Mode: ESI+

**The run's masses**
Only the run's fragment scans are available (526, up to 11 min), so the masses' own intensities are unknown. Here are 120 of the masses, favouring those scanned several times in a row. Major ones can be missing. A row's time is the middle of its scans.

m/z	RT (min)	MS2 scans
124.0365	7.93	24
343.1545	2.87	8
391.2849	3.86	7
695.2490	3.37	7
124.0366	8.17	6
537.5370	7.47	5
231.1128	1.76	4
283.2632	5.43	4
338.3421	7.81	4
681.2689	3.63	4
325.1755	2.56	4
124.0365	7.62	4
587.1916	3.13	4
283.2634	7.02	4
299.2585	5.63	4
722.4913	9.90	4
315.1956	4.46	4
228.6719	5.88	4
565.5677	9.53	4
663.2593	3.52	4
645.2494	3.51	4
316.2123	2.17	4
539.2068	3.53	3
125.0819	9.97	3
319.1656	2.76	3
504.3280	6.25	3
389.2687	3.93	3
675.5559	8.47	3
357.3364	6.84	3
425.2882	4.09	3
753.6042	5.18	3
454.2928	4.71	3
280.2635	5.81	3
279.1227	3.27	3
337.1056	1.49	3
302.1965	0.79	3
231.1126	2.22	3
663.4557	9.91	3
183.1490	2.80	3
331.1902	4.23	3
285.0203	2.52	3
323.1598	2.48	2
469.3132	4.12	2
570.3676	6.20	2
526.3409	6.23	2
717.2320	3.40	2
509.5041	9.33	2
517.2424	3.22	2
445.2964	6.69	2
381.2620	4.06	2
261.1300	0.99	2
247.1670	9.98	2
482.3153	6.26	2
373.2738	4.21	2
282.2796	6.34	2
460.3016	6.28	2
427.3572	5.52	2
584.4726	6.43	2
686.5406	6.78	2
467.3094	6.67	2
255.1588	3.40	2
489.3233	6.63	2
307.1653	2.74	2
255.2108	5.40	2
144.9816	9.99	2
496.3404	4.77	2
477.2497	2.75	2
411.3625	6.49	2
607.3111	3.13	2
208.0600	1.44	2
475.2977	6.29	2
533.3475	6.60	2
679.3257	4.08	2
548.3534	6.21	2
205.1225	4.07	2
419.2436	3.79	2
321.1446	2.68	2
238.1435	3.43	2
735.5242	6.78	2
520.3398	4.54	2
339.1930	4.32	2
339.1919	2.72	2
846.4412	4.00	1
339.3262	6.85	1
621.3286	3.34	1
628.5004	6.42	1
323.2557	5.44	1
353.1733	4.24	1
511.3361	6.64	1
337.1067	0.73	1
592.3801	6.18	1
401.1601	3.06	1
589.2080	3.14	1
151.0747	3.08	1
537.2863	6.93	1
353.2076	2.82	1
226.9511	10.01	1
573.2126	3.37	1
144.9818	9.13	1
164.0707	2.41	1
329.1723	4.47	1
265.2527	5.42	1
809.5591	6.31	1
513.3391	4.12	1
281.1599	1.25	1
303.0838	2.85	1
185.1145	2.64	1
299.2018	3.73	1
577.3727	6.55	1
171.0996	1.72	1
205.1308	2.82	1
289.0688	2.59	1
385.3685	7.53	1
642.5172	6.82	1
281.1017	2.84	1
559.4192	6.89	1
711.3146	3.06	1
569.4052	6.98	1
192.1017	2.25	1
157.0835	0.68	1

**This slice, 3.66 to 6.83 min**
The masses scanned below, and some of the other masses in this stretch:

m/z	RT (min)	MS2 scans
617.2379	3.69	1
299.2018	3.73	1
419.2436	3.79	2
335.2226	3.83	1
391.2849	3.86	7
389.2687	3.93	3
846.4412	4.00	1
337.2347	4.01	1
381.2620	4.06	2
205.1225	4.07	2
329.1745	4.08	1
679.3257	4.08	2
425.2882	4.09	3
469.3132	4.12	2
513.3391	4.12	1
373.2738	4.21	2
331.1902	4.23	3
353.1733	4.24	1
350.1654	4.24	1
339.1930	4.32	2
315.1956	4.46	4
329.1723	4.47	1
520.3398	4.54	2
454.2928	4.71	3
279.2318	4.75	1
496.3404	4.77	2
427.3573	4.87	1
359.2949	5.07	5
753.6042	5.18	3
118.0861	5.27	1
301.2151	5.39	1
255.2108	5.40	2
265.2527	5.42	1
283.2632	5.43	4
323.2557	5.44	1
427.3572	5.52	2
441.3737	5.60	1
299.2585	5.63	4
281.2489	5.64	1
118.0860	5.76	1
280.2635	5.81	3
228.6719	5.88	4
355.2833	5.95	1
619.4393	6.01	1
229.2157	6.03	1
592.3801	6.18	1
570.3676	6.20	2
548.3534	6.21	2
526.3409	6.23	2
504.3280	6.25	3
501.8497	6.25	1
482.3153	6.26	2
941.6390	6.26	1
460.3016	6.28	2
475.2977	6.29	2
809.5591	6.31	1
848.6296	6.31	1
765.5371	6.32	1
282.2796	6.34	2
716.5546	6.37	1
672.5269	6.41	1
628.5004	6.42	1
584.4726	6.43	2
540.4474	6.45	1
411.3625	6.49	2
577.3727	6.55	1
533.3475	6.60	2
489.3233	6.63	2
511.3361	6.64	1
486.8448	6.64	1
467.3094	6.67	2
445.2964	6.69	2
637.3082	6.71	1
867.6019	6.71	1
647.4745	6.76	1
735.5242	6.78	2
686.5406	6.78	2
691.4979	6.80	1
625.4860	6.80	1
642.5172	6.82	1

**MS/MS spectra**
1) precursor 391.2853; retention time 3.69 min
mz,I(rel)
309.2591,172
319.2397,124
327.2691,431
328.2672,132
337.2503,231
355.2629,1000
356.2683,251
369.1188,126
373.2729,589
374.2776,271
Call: The ion is C24H39O4+. (p = 1.00). Class: Steroids and steroid derivatives.
Chance of each structure for C24H38O4 [M+H]+: 12-Ketolithocholic acid, CC(CCC(=O)O)C1CCC2C3CCC4CC(O)CCC4(C)C3CC(=O)C12C, p=23% | CC(CC(O)C(=O)O)C1CCC2C3C(=O)CC4CCCCC4(C)C3CCC12C, p=12% | 3a,7k-chenodeoxy-cholic-acid, CC(CCC(=O)O)C1CCC2C3C(=O)CC4CC(O)CCC4(C)C3CCC12C, p=11% | 3beta-Hydroxy-11-oxo-5beta-cholan-24-oic Acid, CC(CCC(=O)O)C1CCC2C3CCC4CC(O)CCC4(C)C3C(=O)CC12C, p=10% | CC(CC(O)C(=O)O)C1CCC2C3CCC4CCCCC4(C)C3CC(=O)C12C, p=4% | not listed, p=40%
Peak assignments: 309.2591 C23H33+ | 319.2397 C24H31+ | 327.2691 C23H35O+ (CH2O2 + H2O lost) | 337.2503 C24H33O+ (3 H2O lost) | 355.2629 C24H35O2+ (2 H2O lost) | 373.2729 C24H37O3+ (H2O lost)

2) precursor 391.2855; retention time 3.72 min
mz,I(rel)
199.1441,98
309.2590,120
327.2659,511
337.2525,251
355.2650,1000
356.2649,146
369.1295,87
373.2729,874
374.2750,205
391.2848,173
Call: The ion is C24H39O4+. (p = 0.99).
Peak assignments: 309.2590 C23H33+ | 327.2659 C23H35O+ (CH2O2 + H2O lost) | 337.2525 C24H33O+ (3 H2O lost) | 355.2650 C24H35O2+ (2 H2O lost) | 373.2729 C24H37O3+ (H2O lost) | 391.2848 precursor

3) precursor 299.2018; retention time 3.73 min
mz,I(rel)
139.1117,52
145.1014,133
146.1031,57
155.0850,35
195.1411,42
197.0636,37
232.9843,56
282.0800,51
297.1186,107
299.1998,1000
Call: Tentative composition C20H27O2+. A better scan would help confirm this.

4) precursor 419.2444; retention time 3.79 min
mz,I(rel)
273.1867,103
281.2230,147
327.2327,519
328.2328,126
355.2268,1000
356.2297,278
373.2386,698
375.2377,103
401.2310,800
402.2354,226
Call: The ion is C24H35O6+. (p = 0.91).
Peak assignments: 327.2327 C22H31O2+ (C2H4O4 lost) | 355.2268 C23H31O3+ (CH2O2 + H2O lost) | 373.2386 C23H33O4+ (CH2O2 lost) | 401.2310 C24H33O5+ (H2O lost)

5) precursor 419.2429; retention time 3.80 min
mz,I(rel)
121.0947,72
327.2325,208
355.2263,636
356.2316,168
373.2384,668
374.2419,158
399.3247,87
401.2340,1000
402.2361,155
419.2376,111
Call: Ion C24H35O6+, likely [M+H]+ of C24H34O6; structure open. (p = 0.82).
Chance of each structure for C24H34O6 [M+H]+: CC(C)C1=CC23CCC4C(C)(C(=O)O)CCCC4(C)C2CC1C(C(=O)O)C3C(=O)O, p=40% | CC(C)C1=CC23CCC4C(C)(C(=O)O)CCCC4(C)C2CC1C(OC=O)C3C(=O)O, p=9% | O=C(O)C1(CCCCCc2ccc(CCCCCC3(C(=O)O)CC3)c(O)c2O)CC1, p=6% | O=C(O)C1(CCCCCCc2cc(O)cc(CCCCC3(C(=O)O)CC3)c2O)CC1, p=4% | not listed, p=41%
Peak assignments: 327.2325 C22H31O2+ (C2H4O4 lost) | 355.2263 C23H31O3+ (CH2O2 + H2O lost) | 373.2384 C23H33O4+ (CH2O2 lost) | 401.2340 C24H33O5+ (H2O lost) | 419.2376 precursor

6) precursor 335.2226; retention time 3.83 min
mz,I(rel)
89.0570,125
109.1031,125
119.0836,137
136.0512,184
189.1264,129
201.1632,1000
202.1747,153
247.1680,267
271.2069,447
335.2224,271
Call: Ion C20H31O4+, likely [M+H]+ of C20H30O4; structure open. (p = 0.75).
Peak assignments: 136.0512 C8H8O2+• | 189.1264 C13H17O+ | 201.1632 C15H21+ | 247.1680 C16H23O2+ (C4H8O2 lost) | 271.2069 C19H27O+ (CH2O2 + H2O lost) | 335.2224 precursor

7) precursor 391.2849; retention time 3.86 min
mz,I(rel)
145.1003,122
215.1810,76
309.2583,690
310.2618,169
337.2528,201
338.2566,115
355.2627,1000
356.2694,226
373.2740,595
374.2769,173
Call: [M+H]+ of 12-Ketolithocholic acid (C24H38O4); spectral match. CC(CCC(=O)O)C1CCC2C3CCC4CC(O)CCC4(C)C3CC(=O)C12C. Compound class: Lipids and lipid-like molecules / Steroids and steroid derivatives.
Peak assignments: 145.1003 C11H13+ | 309.2583 C23H33+ | 337.2528 C24H33O+ (3 H2O lost) | 355.2627 C24H35O2+ (2 H2O lost) | 356.2694 C24H36O2+• | 373.2740 C24H37O3+ (H2O lost)

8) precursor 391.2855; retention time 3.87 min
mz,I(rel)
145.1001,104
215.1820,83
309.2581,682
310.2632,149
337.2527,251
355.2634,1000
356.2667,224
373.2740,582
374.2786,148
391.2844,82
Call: [M+H]+ of 12-Ketolithocholic acid (C24H38O4); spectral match. CC(CCC(=O)O)C1CCC2C3CCC4CC(O)CCC4(C)C3CC(=O)C12C.
Peak assignments: 145.1001 C11H13+ | 309.2581 C23H33+ | 337.2527 C24H33O+ (3 H2O lost) | 355.2634 C24H35O2+ (2 H2O lost) | 373.2740 C24H37O3+ (H2O lost) | 391.2844 precursor

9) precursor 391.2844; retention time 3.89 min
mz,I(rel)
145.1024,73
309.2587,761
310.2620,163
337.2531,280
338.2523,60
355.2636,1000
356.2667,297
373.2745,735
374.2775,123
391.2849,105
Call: Neutral formula C24H38O4 ([M+H]+); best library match 12-Ketolithocholic acid, SMILES C1CC2C3CCC4CC(O)CCC4(C)C3CC(=O)C2(C)C1C(C)CCC(=O)O. A positional isomer or stereoisomer could give the same spectrum. Class: Lipids and lipid-like molecules > Steroids and steroid derivatives.
Peak assignments: 309.2587 C23H33+ | 337.2531 C24H33O+ (3 H2O lost) | 355.2636 C24H35O2+ (2 H2O lost) | 373.2745 C24H37O3+ (H2O lost) | 391.2849 precursor

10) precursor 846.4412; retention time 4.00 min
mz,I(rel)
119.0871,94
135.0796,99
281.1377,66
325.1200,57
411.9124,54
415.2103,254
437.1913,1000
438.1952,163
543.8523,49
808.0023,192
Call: Tentative composition C48H64NO12+. This ion alone may not settle the call. (p = 0.75).
Peak assignments: 135.0796 C9H11O+ | 281.1377 C15H21O5+ | 325.1200 C23H17O2+ | 415.2103 C24H31O6+ | 437.1913 C33H25O+

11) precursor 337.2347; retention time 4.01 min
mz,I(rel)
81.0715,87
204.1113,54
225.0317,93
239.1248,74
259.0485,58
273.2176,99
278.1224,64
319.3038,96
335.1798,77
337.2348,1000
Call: The ion is C18H34NaO4+. This ion alone may not settle the call.

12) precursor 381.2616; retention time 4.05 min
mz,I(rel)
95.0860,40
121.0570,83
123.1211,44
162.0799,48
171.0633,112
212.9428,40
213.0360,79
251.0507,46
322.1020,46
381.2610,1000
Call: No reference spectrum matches. No confident formula. By mass alone: 95.0860 C7H11+.

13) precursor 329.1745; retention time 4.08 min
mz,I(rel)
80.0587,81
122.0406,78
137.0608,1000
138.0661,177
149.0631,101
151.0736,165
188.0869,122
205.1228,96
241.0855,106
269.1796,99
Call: The ion is C20H25O4+. A better scan would help confirm this.

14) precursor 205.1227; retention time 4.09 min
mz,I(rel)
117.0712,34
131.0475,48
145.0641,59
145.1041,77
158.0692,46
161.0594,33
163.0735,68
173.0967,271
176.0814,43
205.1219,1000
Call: The ion is C13H17O2+. A better scan would help confirm this. (p = 0.93).
Peak assignments: 145.0641 C10H9O+ (C3H8O lost) | 161.0594 C10H9O2+ (C3H8 lost) | 173.0967 C12H13O+ (CH4O lost) | 205.1219 precursor

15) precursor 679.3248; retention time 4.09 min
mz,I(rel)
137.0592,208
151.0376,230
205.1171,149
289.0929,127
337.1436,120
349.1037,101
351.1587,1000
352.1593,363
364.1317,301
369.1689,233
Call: Tentative composition C40H48NaO8+. A better scan would help confirm this. (p = 0.73).
Peak assignments: 137.0592 C8H9O2+ | 289.0929 C12H17O8+ | 337.1436 C21H21O4+ | 349.1037 C19H18NaO5+ | 364.1317 C22H20O5+•

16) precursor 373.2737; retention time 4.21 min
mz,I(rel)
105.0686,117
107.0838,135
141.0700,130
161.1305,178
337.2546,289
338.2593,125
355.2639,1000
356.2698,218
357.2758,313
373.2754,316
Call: The ion is C24H37O3+. A better scan would help confirm this.

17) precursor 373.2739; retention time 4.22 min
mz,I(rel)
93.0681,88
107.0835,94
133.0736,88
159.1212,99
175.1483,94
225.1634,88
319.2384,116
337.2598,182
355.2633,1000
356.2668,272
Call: The ion is C24H37O3+. (p = 0.99). Class: Steroids and steroid derivatives.
Peak assignments: 175.1483 C13H19+ | 225.1634 C17H21+ | 355.2633 C24H35O2+ (H2O lost)

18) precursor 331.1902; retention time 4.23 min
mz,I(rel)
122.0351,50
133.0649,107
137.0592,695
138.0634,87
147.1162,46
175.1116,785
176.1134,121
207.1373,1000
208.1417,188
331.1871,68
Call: Likely dihydroguaiaretic acid, COc1cc(CC(C)C(C)Cc2ccc(O)c(OC)c2)ccc1O (C20H26O4, [M+H]+). (p = 0.72).
Chance of each structure for C20H26O4 [M+H]+: dihydroguaiaretic acid, COc1cc(CC(C)C(C)Cc2ccc(O)c(OC)c2)ccc1O, p=72% | dimethylnordihydroguarierate acid, COc1ccc(CC(C)C(C)Cc2ccc(OC)c(O)c2)cc1O, p=4% | not listed, p=24%
Peak assignments: 133.0649 C9H9O+ | 137.0592 C8H9O2+ (piece *Cc1ccc(O)c(OC)c1) | 147.1162 C11H15+ | 175.1116 C12H15O+ | 207.1373 C13H19O2+ (piece *CC(C)C(C)Cc1ccc(O)c(OC)c1) | 331.1871 precursor

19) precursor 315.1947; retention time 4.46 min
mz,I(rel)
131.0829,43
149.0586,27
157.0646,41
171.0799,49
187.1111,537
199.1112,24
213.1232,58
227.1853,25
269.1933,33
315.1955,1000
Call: [M+H]+ of C20H26O3; a weak lead is CC(C)c1ccc2c(c1)C(=O)CC1C(C)(C(=O)O)CCCC21C or something close to it. A better scan would help confirm this. (p = 0.55).
Chance of each structure for C20H26O3 [M+H]+: CC(C)c1ccc2c(c1)C(=O)CC1C(C)(C(=O)O)CCCC21C, p=40% | not listed, p=60%
Peak assignments: 149.0586 C9H9O2+ | 157.0646 C11H9O+ | 171.0799 C12H11O+ | 187.1111 C13H15O+ | 199.1112 C14H15O+ | 315.1955 precursor

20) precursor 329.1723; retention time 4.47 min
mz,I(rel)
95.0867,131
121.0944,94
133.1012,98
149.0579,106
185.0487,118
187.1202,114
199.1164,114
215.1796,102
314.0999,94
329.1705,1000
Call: Tentative composition C18H26NaO4+. A better scan would help confirm this.

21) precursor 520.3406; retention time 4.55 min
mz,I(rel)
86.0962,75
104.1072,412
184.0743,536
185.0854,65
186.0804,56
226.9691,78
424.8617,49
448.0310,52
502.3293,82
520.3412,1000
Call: Lipid: LPC 18:2 (C26H50NO7P, [M+H]+). Double-bond position and branching are not determined.
Peak assignments: 86.0962 C5H12N+ | 104.1072 C5H14NO+ | 502.3293 C26H49NO6P+ (H2O lost) | 520.3412 precursor

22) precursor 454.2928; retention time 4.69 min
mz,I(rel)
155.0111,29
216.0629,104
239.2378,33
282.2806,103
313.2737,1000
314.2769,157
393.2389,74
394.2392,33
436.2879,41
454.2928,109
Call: Lipid: LPE 16:0 (C21H44NO7P, [M+H]+). Branching and the place of the chain on the backbone are not determined.
Peak assignments: 216.0629 C5H15NO6P+ | 282.2806 C18H36NO+ | 313.2737 C19H37O3+ | 393.2389 C19H38O6P+ (C2H7NO lost) | 454.2928 precursor

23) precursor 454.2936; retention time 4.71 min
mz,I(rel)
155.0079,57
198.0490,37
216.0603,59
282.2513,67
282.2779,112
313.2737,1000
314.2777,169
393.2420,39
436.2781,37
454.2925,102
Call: Lipid: LPE 16:0 (C21H44NO7P, [M+H]+).
Peak assignments: 282.2779 C18H36NO+ | 313.2737 C19H37O3+ | 454.2925 precursor

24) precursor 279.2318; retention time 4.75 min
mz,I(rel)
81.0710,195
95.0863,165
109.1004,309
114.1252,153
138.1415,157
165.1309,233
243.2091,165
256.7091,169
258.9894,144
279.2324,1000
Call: The ion is C18H31O2+.

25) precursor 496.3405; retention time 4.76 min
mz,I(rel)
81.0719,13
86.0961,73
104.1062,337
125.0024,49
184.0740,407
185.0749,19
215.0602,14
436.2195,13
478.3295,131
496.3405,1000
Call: lysophosphatidylcholine; LPC 16:0; C24H50NO7P; [M+H]+.
Peak assignments: 86.0961 C5H12N+ | 104.1062 C5H14NO+ | 184.0740 C5H15NO4P+ | 478.3295 C24H49NO6P+ (H2O lost) | 496.3405 precursor

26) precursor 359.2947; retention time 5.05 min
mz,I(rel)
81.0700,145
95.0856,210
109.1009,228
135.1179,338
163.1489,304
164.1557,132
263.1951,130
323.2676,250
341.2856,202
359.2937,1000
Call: The ion is C24H39O2+.

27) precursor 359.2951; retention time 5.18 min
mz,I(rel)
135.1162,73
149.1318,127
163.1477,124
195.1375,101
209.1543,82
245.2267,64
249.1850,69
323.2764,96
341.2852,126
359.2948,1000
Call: The ion is C24H39O2+. (p = 1.00). Class: Steroids and steroid derivatives.
Peak assignments: 135.1162 C10H15+ | 149.1318 C11H17+ | 163.1477 C12H19+ | 195.1375 C12H19O2+ | 209.1543 C13H21O2+ | 245.2267 C18H29+ | 249.1850 C16H25O2+ | 341.2852 C24H37O+ (H2O lost) | 359.2948 precursor

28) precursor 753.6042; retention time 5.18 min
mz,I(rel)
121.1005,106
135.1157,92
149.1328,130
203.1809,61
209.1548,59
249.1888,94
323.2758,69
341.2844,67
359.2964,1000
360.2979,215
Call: The ion is C48H81O6+. (p = 1.00). Class: Steroids and steroid derivatives.
Peak assignments: 121.1005 C9H13+ | 135.1157 C10H15+ | 149.1328 C11H17+ | 209.1548 C13H21O2+ | 341.2844 C24H37O+ | 359.2964 C24H39O2+

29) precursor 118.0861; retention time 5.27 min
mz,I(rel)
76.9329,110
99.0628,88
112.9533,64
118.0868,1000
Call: The ion is C5H12NO2+.

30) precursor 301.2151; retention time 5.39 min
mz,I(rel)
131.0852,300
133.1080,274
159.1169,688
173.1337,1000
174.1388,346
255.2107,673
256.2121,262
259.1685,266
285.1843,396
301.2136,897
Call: The ion is C20H29O2+.

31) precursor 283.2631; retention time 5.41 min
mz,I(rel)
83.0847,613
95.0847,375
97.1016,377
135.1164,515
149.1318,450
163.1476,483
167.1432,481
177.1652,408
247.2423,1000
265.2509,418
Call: The ion is C18H35O2+. (p = 1.00).
Peak assignments: 83.0847 C6H11+ | 95.0847 C7H11+ | 97.1016 C7H13+ | 135.1164 C10H15+ | 149.1318 C11H17+ | 167.1432 C11H19O+ | 247.2423 C18H31+ (2 H2O lost) | 265.2509 C18H33O+ (H2O lost)

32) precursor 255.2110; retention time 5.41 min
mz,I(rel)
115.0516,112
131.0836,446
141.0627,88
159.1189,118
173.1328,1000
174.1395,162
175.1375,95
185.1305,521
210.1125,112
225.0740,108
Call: Tentative composition C19H27+. May be an in-source fragment. Much of the strong signal is not assigned to this ion.

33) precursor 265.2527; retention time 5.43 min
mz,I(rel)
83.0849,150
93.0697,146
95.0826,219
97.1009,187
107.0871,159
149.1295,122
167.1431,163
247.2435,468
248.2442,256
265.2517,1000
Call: The ion is C18H33O+.

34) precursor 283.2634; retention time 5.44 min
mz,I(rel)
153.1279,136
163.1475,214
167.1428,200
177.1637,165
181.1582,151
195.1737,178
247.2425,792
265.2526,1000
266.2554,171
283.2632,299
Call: The ion is C18H35O2+. (p = 1.00).
Peak assignments: 153.1279 C10H17O+ | 167.1428 C11H19O+ | 181.1582 C12H21O+ | 195.1737 C13H23O+ (C5H12O lost) | 247.2425 C18H31+ (2 H2O lost) | 265.2526 C18H33O+ (H2O lost) | 283.2632 precursor

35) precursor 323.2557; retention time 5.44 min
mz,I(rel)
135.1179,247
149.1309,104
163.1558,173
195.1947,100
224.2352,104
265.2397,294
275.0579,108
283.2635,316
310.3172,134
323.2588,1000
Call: Tentative composition C20H35O3+. A better scan would help confirm this.

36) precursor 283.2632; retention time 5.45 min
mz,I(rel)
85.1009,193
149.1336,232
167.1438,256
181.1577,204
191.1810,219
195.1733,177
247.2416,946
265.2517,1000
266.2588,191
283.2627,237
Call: The ion is C18H35O2+. (p = 1.00).
Peak assignments: 85.1009 C6H13+ | 167.1438 C11H19O+ | 181.1577 C12H21O+ | 195.1733 C13H23O+ (C5H12O lost) | 247.2416 C18H31+ (2 H2O lost) | 265.2517 C18H33O+ (H2O lost) | 283.2627 precursor

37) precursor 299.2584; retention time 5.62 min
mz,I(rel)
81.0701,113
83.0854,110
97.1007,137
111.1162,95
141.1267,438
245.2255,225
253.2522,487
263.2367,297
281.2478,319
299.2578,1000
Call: The ion is C18H35O3+. (p = 1.00). Class: Fatty Acyls.
Peak assignments: 81.0701 C6H9+ | 83.0854 C6H11+ | 97.1007 C7H13+ | 111.1162 C8H15+ | 141.1267 C9H17O+ | 245.2255 C18H29+ (3 H2O lost) | 253.2522 C17H33O+ (CH2O2 lost) | 263.2367 C18H31O+ (2 H2O lost) | 281.2478 C18H33O2+ (H2O lost) | 299.2578 precursor

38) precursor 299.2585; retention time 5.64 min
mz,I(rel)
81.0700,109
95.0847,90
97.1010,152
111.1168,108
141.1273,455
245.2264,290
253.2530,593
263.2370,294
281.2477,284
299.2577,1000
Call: The ion is C18H35O3+. (p = 1.00).
Peak assignments: 81.0700 C6H9+ | 95.0847 C7H11+ | 97.1010 C7H13+ | 111.1168 C8H15+ | 141.1273 C9H17O+ | 245.2264 C18H29+ (3 H2O lost) | 253.2530 C17H33O+ (CH2O2 lost) | 263.2370 C18H31O+ (2 H2O lost) | 281.2477 C18H33O2+ (H2O lost) | 299.2577 precursor

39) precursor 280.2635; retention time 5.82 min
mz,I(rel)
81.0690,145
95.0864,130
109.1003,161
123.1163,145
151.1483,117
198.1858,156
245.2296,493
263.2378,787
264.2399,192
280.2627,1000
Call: The ion is C18H34NO+. (p = 0.98).
Peak assignments: 81.0690 C6H9+ | 95.0864 C7H11+ | 109.1003 C8H13+ | 123.1163 C9H15+ | 151.1483 C11H19+ | 198.1858 C12H24NO+ (C6H10 lost) | 263.2378 C18H31O+ (NH3 lost) | 280.2627 precursor

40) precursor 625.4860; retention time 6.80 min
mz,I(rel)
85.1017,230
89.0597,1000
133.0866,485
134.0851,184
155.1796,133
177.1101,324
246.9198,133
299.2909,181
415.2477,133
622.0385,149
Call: Ion C33H69O10+, likely [M+H]+ of C33H68O10; structure open. A better scan would help confirm this. (p = 0.71).
Chance of each structure for C33H68O10 [M+H]+: CCCCCCCCCCCCCCCOCCOCCOCCOCCOCCOCCOCCOCCOCCO, p=25% | not listed, p=75%
Peak assignments: 85.1017 C6H13+ | 89.0597 C4H9O2+ | 133.0866 C6H13O3+ | 155.1796 C11H23+

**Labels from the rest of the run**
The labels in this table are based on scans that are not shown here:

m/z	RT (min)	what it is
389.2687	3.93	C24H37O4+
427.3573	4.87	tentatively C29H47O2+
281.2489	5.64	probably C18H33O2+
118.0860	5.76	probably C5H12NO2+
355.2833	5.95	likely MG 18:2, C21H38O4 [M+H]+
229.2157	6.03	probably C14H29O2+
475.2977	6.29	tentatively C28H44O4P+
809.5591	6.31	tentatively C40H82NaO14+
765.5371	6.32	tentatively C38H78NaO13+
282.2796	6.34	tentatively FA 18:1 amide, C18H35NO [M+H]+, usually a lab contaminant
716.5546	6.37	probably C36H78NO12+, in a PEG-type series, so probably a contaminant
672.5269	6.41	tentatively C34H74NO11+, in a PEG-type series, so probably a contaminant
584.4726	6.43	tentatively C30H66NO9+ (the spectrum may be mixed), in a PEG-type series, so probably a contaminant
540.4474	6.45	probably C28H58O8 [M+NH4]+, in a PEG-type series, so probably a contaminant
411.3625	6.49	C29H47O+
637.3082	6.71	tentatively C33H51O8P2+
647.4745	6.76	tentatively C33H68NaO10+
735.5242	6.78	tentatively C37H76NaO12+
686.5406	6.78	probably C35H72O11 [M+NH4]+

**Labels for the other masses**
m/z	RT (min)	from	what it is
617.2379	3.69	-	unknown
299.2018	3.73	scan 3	tentatively C20H27O2+
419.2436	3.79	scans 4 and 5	probably C24H34O6 [M+H]+
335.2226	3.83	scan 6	probably C20H30O4 [M+H]+
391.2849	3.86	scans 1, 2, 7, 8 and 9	putatively 12-Ketolithocholic acid, C24H38O4 [M+H]+
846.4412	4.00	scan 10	tentatively C48H64NO12+
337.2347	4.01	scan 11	probably C18H34NaO4+, in a PEG-type series, so probably a contaminant
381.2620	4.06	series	probably a PEG-type polymer or detergent, in a series with steps of C2H4O
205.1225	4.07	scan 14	probably C13H17O2+
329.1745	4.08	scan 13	probably C20H25O4+
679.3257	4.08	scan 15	tentatively C40H48NaO8+
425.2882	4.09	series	probably a PEG-type polymer or detergent, in a series with steps of C2H4O
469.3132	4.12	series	probably a PEG-type polymer or detergent, in a series with steps of C2H4O
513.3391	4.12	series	probably a PEG-type polymer or detergent, in a series with steps of C2H4O
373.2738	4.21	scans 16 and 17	probably C24H37O3+
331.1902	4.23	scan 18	likely dihydroguaiaretic acid, C20H26O4 [M+H]+
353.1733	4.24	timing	probably [M+Na]+ of the molecule that gives 331.1902 (likely dihydroguaiaretic acid)
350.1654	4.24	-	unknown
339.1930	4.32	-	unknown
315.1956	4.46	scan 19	tentatively CC(C)c1ccc2c(c1)C(=O)CC1C(C)(C(=O)O)CCCC21C or an isomer, C20H26O3 [M+H]+
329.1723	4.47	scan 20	tentatively C18H26NaO4+
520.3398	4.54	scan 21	LPC 18:2, C26H50NO7P [M+H]+
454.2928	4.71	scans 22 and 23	LPE 16:0, C21H44NO7P [M+H]+
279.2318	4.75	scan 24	probably C18H31O2+
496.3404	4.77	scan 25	LPC 16:0, C24H50NO7P [M+H]+
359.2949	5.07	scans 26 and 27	probably C24H39O2+
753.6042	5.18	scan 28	C48H81O6+
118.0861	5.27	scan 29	probably C5H12NO2+
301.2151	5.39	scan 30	probably C20H29O2+
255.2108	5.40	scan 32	tentatively C19H27+ (the spectrum may be mixed)
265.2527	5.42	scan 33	probably C18H33O+
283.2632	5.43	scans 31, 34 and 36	C18H35O2+
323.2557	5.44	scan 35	tentatively C20H35O3+
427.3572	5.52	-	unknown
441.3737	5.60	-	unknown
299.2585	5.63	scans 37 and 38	C18H35O3+
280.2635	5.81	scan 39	C18H34NO+
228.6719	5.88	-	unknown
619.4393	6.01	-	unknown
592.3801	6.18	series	probably a PEG-type polymer or detergent, in a series with steps of C2H4O
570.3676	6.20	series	probably a PEG-type polymer or detergent, in a series with steps of C2H4O
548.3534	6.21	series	probably a PEG-type polymer or detergent, in a series with steps of C2H4O
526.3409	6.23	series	probably a PEG-type polymer or detergent, in a series with steps of C2H4O
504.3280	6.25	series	probably a PEG-type polymer or detergent, in a series with steps of C2H4O
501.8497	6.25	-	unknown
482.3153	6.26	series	probably a PEG-type polymer or detergent, in a series with steps of C2H4O
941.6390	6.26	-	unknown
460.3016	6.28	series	probably a PEG-type polymer or detergent, in a series with steps of C2H4O
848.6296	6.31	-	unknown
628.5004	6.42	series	probably a PEG-type polymer or detergent, in a series with steps of C2H4O
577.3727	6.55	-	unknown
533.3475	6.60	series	probably a PEG-type polymer or detergent, in a series with steps of C2H4O
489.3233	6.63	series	probably a PEG-type polymer or detergent, in a series with steps of C2H4O
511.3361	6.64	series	probably a PEG-type polymer or detergent, in a series with steps of C2H4O
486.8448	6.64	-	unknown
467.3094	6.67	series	probably a PEG-type polymer or detergent, in a series with steps of C2H4O
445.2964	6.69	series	probably a PEG-type polymer or detergent, in a series with steps of C2H4O
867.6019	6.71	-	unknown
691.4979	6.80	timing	probably [M+Na]+ of the molecule that gives 686.5406 (C35H72O11)
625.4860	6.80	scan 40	probably C33H68O10 [M+H]+
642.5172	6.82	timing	probably [M+NH4]+ of the molecule that gives 625.4860 (C33H68O10)

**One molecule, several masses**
- At 4.23 min, 2 masses probably come from one molecule, likely dihydroguaiaretic acid (C20H26O4): 331.1902 [M+H]+ and 353.1733 [M+Na]+.
- At 6.78 min, 2 masses probably come from one molecule, C35H72O11: 686.5406 [M+NH4]+ and 691.4979 [M+Na]+.
- At 6.80 min, 2 masses probably come from one molecule, C33H68O10: 625.4860 [M+H]+ and 642.5172 [M+NH4]+.